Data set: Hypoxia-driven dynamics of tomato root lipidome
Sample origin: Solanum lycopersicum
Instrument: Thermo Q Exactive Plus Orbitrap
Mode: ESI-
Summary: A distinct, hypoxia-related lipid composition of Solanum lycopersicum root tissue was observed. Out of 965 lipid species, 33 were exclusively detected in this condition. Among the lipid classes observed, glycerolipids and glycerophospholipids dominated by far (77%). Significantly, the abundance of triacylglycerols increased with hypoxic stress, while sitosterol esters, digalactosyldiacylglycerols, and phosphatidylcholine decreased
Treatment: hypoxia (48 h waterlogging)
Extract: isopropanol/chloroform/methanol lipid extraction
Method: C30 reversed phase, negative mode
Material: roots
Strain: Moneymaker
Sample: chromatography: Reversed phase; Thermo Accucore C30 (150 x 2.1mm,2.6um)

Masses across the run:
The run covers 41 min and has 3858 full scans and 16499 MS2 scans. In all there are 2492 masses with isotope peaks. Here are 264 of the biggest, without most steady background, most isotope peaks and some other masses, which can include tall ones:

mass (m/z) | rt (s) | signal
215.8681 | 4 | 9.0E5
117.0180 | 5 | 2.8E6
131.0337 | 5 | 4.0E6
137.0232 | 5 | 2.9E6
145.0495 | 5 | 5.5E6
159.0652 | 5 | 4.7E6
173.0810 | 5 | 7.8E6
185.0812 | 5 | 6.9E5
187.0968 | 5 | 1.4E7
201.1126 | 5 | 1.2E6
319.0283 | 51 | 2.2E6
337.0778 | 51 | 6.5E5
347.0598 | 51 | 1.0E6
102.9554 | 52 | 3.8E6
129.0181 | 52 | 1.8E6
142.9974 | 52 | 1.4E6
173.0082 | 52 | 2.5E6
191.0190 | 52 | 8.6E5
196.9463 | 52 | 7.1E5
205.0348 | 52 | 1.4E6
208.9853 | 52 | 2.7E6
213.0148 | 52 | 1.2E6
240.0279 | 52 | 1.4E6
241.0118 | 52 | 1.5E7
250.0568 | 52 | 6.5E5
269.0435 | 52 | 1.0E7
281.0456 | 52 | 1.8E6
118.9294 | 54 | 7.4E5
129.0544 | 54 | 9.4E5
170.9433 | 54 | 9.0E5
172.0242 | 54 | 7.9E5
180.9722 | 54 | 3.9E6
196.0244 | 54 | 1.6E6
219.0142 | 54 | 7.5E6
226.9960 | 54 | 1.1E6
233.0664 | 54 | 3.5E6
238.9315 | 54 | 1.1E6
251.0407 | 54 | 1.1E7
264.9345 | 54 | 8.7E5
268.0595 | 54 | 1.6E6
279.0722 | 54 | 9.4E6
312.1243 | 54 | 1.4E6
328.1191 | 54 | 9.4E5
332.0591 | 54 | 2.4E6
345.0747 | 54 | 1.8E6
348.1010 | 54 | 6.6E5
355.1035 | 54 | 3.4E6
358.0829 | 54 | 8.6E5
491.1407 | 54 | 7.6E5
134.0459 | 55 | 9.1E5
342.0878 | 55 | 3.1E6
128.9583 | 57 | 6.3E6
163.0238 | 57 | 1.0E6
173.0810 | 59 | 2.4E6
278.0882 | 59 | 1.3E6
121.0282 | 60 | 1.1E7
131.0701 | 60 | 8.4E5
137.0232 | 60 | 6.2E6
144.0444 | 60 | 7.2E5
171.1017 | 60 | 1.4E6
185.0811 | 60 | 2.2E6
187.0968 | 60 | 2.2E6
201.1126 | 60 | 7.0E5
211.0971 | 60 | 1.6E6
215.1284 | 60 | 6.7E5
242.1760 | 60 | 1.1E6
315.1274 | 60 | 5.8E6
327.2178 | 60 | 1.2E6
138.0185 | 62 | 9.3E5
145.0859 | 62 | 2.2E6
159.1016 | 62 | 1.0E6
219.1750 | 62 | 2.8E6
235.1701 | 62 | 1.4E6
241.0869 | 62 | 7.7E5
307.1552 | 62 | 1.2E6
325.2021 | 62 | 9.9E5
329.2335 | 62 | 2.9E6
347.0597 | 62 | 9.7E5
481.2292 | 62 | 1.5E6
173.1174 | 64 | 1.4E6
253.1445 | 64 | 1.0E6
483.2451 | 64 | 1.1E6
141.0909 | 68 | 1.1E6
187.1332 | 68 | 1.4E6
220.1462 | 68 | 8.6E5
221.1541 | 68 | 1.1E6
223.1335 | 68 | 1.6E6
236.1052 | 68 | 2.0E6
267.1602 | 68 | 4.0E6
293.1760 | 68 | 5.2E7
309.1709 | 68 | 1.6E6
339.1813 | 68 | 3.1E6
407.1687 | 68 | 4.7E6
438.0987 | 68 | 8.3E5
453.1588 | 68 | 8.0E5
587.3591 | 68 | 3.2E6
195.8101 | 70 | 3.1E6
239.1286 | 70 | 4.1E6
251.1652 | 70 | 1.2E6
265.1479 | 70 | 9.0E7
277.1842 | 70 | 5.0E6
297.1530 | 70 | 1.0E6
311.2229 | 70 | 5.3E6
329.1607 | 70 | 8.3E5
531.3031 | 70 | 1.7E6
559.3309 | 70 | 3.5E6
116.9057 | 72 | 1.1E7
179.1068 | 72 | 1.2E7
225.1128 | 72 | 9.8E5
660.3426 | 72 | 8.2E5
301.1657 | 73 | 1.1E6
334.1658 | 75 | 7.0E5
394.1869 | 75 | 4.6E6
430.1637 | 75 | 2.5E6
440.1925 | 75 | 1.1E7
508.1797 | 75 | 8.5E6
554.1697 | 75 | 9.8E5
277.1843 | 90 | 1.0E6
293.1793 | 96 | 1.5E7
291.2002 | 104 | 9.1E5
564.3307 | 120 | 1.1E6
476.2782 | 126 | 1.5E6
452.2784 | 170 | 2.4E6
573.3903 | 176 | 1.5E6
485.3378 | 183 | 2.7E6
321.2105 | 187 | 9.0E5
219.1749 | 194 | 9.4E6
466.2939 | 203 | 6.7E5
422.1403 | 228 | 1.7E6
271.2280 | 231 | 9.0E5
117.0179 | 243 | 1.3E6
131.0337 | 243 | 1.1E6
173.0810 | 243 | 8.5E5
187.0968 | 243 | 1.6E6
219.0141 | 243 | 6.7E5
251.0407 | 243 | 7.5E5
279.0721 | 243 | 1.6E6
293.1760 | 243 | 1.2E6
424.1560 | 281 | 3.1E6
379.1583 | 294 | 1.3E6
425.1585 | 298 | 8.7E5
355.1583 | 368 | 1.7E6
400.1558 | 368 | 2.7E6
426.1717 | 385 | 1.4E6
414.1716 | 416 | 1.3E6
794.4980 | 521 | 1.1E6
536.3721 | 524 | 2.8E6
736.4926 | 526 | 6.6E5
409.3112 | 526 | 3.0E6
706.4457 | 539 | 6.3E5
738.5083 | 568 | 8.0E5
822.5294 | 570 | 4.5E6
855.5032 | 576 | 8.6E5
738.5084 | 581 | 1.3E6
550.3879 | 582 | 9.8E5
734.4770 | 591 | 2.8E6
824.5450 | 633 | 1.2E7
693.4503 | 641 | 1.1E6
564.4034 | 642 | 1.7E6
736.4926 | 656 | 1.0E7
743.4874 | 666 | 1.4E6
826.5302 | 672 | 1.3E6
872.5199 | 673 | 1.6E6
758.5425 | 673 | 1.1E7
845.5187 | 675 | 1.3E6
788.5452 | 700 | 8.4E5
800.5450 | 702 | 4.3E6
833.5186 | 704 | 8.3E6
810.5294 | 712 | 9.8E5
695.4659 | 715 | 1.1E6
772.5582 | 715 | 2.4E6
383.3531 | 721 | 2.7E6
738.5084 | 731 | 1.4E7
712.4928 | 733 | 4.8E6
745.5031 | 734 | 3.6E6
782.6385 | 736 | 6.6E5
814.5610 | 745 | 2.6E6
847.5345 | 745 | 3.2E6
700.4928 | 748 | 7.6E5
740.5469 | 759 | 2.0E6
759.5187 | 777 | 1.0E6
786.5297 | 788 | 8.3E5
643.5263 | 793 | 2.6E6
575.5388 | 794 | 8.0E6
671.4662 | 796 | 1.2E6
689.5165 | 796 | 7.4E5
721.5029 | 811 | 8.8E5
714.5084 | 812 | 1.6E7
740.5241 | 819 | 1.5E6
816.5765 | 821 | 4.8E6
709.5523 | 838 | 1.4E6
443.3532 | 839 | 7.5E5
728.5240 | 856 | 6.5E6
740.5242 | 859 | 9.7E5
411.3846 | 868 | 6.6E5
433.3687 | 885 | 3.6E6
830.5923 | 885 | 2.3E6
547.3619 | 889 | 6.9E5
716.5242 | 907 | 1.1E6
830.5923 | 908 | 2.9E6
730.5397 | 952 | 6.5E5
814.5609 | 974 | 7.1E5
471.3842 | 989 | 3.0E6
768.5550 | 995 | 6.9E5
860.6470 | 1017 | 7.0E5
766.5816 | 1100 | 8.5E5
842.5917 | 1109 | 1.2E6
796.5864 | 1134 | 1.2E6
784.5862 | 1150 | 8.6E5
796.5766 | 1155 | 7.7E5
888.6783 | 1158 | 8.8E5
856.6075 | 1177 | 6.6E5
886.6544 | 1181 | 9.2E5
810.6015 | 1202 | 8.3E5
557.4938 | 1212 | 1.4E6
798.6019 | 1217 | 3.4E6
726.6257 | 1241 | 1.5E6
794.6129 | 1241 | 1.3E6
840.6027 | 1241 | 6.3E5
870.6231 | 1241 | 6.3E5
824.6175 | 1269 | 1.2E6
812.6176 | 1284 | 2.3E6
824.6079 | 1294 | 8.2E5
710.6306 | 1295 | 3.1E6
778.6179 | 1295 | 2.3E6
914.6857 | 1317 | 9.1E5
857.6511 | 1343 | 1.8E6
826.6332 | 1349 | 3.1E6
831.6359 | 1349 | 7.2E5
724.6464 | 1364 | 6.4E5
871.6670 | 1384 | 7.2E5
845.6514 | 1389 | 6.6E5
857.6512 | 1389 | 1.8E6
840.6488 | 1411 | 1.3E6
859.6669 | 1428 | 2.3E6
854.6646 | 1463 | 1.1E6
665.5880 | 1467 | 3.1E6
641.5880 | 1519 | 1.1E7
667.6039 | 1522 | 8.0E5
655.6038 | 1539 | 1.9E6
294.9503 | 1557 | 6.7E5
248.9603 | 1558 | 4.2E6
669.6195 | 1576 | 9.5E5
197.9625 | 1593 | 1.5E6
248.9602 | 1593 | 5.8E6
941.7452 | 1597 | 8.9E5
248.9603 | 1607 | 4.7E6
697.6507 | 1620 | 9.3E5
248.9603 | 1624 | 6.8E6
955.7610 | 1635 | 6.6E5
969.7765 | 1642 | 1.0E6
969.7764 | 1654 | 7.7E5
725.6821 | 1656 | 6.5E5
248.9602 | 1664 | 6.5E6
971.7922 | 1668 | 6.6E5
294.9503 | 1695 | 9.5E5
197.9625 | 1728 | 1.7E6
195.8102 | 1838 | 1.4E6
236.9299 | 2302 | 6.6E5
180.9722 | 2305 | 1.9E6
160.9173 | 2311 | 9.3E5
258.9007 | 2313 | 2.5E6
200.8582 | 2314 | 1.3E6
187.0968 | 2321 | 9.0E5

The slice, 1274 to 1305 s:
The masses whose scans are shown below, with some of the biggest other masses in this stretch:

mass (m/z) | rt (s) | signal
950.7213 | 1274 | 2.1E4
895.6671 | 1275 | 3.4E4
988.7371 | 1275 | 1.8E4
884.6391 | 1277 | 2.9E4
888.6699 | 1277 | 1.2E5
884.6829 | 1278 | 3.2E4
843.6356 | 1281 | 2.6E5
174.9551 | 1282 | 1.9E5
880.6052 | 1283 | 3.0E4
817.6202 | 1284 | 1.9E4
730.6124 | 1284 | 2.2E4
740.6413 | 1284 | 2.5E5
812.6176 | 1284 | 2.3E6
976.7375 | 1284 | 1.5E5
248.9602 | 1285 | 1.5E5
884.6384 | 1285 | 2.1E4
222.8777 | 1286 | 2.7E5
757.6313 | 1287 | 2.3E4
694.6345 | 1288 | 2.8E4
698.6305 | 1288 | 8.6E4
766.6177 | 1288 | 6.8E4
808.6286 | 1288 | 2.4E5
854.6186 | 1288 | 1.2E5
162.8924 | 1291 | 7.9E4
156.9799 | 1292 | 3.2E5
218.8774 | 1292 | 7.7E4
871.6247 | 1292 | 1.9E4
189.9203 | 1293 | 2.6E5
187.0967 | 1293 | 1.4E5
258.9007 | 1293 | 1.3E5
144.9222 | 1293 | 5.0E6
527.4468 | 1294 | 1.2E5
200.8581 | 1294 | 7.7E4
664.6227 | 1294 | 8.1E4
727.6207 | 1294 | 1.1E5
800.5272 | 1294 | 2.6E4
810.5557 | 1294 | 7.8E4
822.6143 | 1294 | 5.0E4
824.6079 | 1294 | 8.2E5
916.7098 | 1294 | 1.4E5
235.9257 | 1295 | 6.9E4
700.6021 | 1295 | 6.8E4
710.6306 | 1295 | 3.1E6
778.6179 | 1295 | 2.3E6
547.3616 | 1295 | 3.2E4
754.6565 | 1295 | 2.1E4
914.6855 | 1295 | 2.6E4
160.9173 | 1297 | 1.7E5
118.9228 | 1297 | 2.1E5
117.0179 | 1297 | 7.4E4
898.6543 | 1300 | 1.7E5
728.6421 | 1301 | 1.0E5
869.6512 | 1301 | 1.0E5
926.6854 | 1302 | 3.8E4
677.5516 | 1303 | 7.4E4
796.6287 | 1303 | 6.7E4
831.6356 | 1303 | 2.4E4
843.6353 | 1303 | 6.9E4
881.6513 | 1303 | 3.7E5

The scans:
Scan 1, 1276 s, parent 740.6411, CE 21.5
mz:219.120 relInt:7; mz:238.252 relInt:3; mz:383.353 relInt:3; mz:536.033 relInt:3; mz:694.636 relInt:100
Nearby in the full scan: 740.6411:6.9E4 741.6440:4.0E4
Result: The ion is C44H86NO7-. (p = 0.96).
Assigned peaks: 694.636 = C43H84NO5- (CH2O2 lost)

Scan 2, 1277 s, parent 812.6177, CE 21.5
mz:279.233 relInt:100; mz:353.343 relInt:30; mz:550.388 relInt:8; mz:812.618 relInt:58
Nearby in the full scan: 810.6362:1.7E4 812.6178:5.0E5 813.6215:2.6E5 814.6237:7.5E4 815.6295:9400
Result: phosphatidylethanolamine; PE 18:2_23:0; C46H88NO8P; [M-H]-. Chain lengths come from the fragments; sn-positions and double-bond positions are open.
Assigned peaks: 279.233 = C18H31O2- | 353.343 = C23H45O2- | 550.388 = C28H57NO7P- | 812.618 = precursor

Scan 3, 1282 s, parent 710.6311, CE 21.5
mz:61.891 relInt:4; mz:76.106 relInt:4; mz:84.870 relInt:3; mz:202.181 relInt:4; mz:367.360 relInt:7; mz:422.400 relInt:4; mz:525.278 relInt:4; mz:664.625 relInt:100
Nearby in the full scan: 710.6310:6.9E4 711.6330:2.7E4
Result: The ion is C43H84NO6-. (p = 1.00). Likely class: Sphingolipids.
Assigned peaks: 422.400 = C27H52NO2- | 664.625 = C42H82NO4- (CH2O2 lost)

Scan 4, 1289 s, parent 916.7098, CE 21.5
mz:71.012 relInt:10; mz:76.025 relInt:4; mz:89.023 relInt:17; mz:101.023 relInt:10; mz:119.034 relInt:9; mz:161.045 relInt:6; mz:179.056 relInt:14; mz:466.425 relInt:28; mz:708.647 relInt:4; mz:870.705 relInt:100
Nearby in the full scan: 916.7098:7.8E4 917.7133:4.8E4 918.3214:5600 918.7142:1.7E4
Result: The ion is C51H98NO12-. (p = 0.98). Likely class: Sphingolipids.
Assigned peaks: 161.045 = C6H9O5- | 179.056 = C6H11O6- | 466.425 = C29H56NO3- | 870.705 = C50H96NO10- (CH2O2 lost)

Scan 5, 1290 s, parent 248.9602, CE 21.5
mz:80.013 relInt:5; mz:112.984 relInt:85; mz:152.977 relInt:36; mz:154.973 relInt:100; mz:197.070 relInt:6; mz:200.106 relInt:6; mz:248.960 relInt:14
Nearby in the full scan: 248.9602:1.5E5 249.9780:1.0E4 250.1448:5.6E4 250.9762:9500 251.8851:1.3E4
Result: Reads as inorganic or metal-containing ion. (p = 0.80)

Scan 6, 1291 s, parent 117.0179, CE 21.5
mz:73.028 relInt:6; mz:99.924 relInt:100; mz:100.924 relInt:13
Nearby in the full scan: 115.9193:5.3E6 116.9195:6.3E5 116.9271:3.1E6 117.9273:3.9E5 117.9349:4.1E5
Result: Reads as inorganic or metal-containing ion. (p = 0.80) The spectrum may be mixed.

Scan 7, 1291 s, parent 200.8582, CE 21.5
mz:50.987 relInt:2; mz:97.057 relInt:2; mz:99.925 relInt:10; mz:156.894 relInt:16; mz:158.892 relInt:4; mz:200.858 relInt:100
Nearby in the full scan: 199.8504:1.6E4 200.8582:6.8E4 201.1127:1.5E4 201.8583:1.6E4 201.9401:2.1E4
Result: Reads as inorganic or metal-containing ion. (p = 0.65)

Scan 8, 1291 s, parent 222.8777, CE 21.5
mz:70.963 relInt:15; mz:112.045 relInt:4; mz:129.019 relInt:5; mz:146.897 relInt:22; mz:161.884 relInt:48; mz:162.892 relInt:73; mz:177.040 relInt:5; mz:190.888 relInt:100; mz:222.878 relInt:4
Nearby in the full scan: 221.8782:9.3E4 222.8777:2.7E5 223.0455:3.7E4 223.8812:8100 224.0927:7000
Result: Reads as inorganic or metal-containing ion. (p = 0.80)

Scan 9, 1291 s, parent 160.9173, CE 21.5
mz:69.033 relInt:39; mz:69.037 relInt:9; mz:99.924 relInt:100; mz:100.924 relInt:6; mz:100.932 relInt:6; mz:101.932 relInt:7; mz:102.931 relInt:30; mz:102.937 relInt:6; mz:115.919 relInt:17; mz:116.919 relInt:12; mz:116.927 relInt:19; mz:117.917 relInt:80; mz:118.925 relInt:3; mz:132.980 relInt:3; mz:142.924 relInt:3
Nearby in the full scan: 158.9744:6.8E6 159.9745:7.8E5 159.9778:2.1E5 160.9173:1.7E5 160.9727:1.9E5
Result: Reads as inorganic or metal-containing ion. (p = 0.80) The spectrum may be mixed.

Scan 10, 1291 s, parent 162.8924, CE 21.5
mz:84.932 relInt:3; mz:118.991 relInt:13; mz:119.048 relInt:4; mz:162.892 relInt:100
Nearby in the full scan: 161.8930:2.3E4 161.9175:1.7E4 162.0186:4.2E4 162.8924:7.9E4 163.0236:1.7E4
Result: Reads as inorganic or metal-containing ion. This scan alone may not settle the call. (p = 0.78)

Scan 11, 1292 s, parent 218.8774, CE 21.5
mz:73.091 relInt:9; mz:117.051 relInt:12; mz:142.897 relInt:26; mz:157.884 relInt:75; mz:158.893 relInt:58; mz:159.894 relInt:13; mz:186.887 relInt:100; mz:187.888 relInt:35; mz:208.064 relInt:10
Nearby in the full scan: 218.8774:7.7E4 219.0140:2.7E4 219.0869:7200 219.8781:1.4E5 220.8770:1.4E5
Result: Reads as inorganic or metal-containing ion. (p = 0.80)

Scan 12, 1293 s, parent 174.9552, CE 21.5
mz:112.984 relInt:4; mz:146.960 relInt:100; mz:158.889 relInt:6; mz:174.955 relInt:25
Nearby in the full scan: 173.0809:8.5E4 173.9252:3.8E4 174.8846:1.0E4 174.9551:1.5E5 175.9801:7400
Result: Best ion formula, uncertain: C4ClN2O4-. (p = 0.50).
Assigned peaks: 146.960 = C3ClN2O3- (CO lost) | 174.955 = precursor
Possible structures for C4HClN2O4 [M-H]- (probability): 1-chloro-1,3-diazinane-2,4,5,6-tetrone, O=C1NC(=O)N(Cl)C(=O)C1=O (0.13) | O=C1NC(=O)C(=O)N(Cl)C1=O (in silico) (0.03) | something else (0.84)

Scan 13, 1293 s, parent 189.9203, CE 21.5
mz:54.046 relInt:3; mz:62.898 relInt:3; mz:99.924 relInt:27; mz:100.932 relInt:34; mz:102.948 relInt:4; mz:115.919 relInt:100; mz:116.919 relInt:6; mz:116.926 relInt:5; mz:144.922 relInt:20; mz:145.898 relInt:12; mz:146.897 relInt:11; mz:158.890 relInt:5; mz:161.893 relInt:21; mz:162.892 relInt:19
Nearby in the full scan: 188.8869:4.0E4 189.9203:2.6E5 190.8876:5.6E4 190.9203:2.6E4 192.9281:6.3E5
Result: Reads as inorganic or metal-containing ion. (p = 0.80)

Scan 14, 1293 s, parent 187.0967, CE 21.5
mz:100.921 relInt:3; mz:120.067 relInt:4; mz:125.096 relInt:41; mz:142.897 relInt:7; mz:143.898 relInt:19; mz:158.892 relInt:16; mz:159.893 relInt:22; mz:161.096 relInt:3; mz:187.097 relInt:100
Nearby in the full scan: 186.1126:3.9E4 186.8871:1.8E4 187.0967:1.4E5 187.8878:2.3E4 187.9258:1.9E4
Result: Reads as inorganic or metal-containing ion. This scan alone may not settle the call. (p = 0.78)

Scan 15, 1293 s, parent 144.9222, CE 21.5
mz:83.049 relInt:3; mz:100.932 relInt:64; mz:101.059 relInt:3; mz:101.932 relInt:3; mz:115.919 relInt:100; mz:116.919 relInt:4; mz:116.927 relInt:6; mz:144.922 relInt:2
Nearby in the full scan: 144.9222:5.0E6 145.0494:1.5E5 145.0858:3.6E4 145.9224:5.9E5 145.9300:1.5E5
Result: Reads as inorganic or metal-containing ion. (p = 0.80)

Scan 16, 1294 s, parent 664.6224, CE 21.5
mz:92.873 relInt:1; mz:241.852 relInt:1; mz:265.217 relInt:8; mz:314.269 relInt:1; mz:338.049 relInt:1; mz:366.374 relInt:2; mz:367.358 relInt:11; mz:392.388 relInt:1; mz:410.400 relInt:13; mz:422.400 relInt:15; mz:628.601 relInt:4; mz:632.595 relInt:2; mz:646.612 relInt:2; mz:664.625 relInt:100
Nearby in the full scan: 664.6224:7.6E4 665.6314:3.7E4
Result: This mass peaks at the same time as that of scan 3, and together they fit one molecule, C42H83NO4, as [M+HCOO]- there and [M-H]- here. Going by this scan only: Neutral losses: H2O to 646.612, CH4O to 632.595, 2 H2O to 628.601.

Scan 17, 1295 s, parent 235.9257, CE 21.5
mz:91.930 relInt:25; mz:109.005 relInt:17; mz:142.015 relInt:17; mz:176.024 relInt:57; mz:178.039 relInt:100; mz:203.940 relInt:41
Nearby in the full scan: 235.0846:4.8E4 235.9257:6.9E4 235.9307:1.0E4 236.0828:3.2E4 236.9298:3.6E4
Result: Reads as inorganic or metal-containing ion. This scan alone may not settle the call. (p = 0.78)

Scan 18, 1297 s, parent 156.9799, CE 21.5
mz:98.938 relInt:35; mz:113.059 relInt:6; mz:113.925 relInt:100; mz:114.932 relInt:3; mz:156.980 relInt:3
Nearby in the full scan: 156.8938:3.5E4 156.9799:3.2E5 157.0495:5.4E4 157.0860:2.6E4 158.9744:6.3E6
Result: Reads as inorganic or metal-containing ion. (p = 0.80)

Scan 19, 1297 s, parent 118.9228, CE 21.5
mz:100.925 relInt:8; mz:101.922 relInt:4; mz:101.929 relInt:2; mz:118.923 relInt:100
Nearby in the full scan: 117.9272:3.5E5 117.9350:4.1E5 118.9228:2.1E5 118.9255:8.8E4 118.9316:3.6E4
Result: Reads as inorganic or metal-containing ion. (p = 0.80) The spectrum may be mixed.

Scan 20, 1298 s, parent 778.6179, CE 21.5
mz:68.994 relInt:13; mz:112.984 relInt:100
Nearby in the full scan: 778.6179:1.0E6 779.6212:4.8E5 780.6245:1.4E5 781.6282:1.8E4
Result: This mass peaks at the same time as that of scan 3, and together they fit one molecule, C42H83NO4, as [M+HCOO]- there and [M+HCOO+HCOONa]- here. That would make the ion C44H85NNaO8-.

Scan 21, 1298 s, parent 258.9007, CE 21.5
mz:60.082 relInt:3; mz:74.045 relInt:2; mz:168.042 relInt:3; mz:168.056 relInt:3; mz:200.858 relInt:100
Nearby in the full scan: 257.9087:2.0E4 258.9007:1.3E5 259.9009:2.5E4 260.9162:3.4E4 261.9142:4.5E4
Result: Reads as inorganic or metal-containing ion. This scan alone may not settle the call. (p = 0.78)

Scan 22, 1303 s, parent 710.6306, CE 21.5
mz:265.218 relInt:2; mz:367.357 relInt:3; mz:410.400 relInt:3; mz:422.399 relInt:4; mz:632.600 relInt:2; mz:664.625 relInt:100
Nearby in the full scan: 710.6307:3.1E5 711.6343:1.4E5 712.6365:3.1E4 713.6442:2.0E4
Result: The ion is C43H84NO6-. (p = 1.00). Likely class: Sphingolipids.
Assigned peaks: 664.625 = C42H82NO4- (CH2O2 lost)

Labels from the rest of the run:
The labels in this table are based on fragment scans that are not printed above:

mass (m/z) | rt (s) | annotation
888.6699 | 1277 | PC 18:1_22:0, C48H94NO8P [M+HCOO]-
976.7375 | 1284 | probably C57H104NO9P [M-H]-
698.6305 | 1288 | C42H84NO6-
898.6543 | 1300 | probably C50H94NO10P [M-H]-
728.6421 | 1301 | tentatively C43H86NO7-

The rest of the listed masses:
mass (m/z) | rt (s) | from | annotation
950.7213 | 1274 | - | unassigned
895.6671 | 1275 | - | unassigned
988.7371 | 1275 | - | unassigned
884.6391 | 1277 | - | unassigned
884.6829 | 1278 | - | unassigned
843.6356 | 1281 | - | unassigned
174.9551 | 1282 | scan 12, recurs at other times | tentatively C4ClN2O4- (perhaps background, or a peak's tail)
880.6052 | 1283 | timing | probably [M-H+HCOONa]- of the molecule that gives 812.6176 (PE 18:2_23:0)
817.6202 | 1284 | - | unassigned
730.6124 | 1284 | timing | probably [M+Cl]- of the molecule that gives 740.6413 (C43H85NO5)
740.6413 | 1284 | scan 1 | C44H86NO7-, which with 730.6124 and 757.6313 fits [M+HCOO]- of C43H85NO5
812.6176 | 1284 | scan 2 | PE 18:2_23:0, C46H88NO8P [M-H]-
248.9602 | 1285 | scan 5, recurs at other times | probably an inorganic or metal-containing ion (perhaps background, or a peak's tail)
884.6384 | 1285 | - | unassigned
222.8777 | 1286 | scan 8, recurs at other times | probably an inorganic or metal-containing ion (perhaps background, or a peak's tail)
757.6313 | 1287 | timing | probably [M+NO3]- of the molecule that gives 740.6413 (C43H85NO5)
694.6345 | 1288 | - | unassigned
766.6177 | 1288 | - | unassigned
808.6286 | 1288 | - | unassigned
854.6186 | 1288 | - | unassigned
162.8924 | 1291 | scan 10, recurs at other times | probably an inorganic or metal-containing ion (perhaps background, or a peak's tail)
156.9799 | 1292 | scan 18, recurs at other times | probably an inorganic or metal-containing ion (perhaps background, or a peak's tail)
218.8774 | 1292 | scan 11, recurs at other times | probably an inorganic or metal-containing ion (perhaps background, or a peak's tail)
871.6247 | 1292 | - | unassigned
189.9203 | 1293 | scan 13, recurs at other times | probably an inorganic or metal-containing ion (perhaps background, or a peak's tail)
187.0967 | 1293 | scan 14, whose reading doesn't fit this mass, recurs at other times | unassigned (perhaps background, or a peak's tail)
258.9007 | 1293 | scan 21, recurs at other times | probably an inorganic or metal-containing ion (perhaps background, or a peak's tail)
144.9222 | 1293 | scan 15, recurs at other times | probably an inorganic or metal-containing ion (perhaps background, or a peak's tail)
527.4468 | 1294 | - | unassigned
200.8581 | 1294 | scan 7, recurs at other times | probably an inorganic or metal-containing ion (perhaps background, or a peak's tail)
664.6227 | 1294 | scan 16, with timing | probably [M-H]- of the molecule that gives 710.6306 (C42H83NO4)
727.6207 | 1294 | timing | probably [M+NO3]- of the molecule that gives 710.6306 (C42H83NO4)
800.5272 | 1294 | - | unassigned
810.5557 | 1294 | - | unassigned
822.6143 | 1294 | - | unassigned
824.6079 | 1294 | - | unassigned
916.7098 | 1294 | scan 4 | C51H98NO12-
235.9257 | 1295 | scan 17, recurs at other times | probably an inorganic or metal-containing ion (perhaps background, or a peak's tail)
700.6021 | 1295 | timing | probably [M+Cl]- of the molecule that gives 710.6306 (C42H83NO4)
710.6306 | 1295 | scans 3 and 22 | C43H84NO6-, which with 664.6227, 700.6021, 727.6207 and 778.6179 fits [M+HCOO]- of C42H83NO4
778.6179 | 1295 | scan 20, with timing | probably [M+HCOO+HCOONa]- of the molecule that gives 710.6306 (C42H83NO4)
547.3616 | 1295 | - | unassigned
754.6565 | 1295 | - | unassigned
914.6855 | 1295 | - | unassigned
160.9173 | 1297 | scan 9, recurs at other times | probably an inorganic or metal-containing ion (perhaps background, or a peak's tail)
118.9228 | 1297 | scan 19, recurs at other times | probably an inorganic or metal-containing ion (perhaps background, or a peak's tail)
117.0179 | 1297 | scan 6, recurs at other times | probably an inorganic or metal-containing ion (perhaps background, or a peak's tail)
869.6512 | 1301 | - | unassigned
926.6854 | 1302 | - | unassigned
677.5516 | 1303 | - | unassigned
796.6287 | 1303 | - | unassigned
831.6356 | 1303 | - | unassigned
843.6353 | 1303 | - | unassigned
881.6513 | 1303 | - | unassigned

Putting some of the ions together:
- At 1284 s, 2 masses probably come from one molecule, PE 18:2_23:0 (C46H88NO8P): 812.6176 [M-H]- and 880.6052 [M-H+HCOONa]-.
- At 1284 s, 3 masses probably come from one molecule, C43H85NO5: 740.6413 [M+HCOO]-, 730.6124 [M+Cl]- and 757.6313 [M+NO3]-.
- At 1295 s, 5 masses probably come from one molecule, C42H83NO4: 710.6306 [M+HCOO]-, 664.6227 [M-H]-, 700.6021 [M+Cl]-, 727.6207 [M+NO3]- and 778.6179 [M+HCOO+HCOONa]-.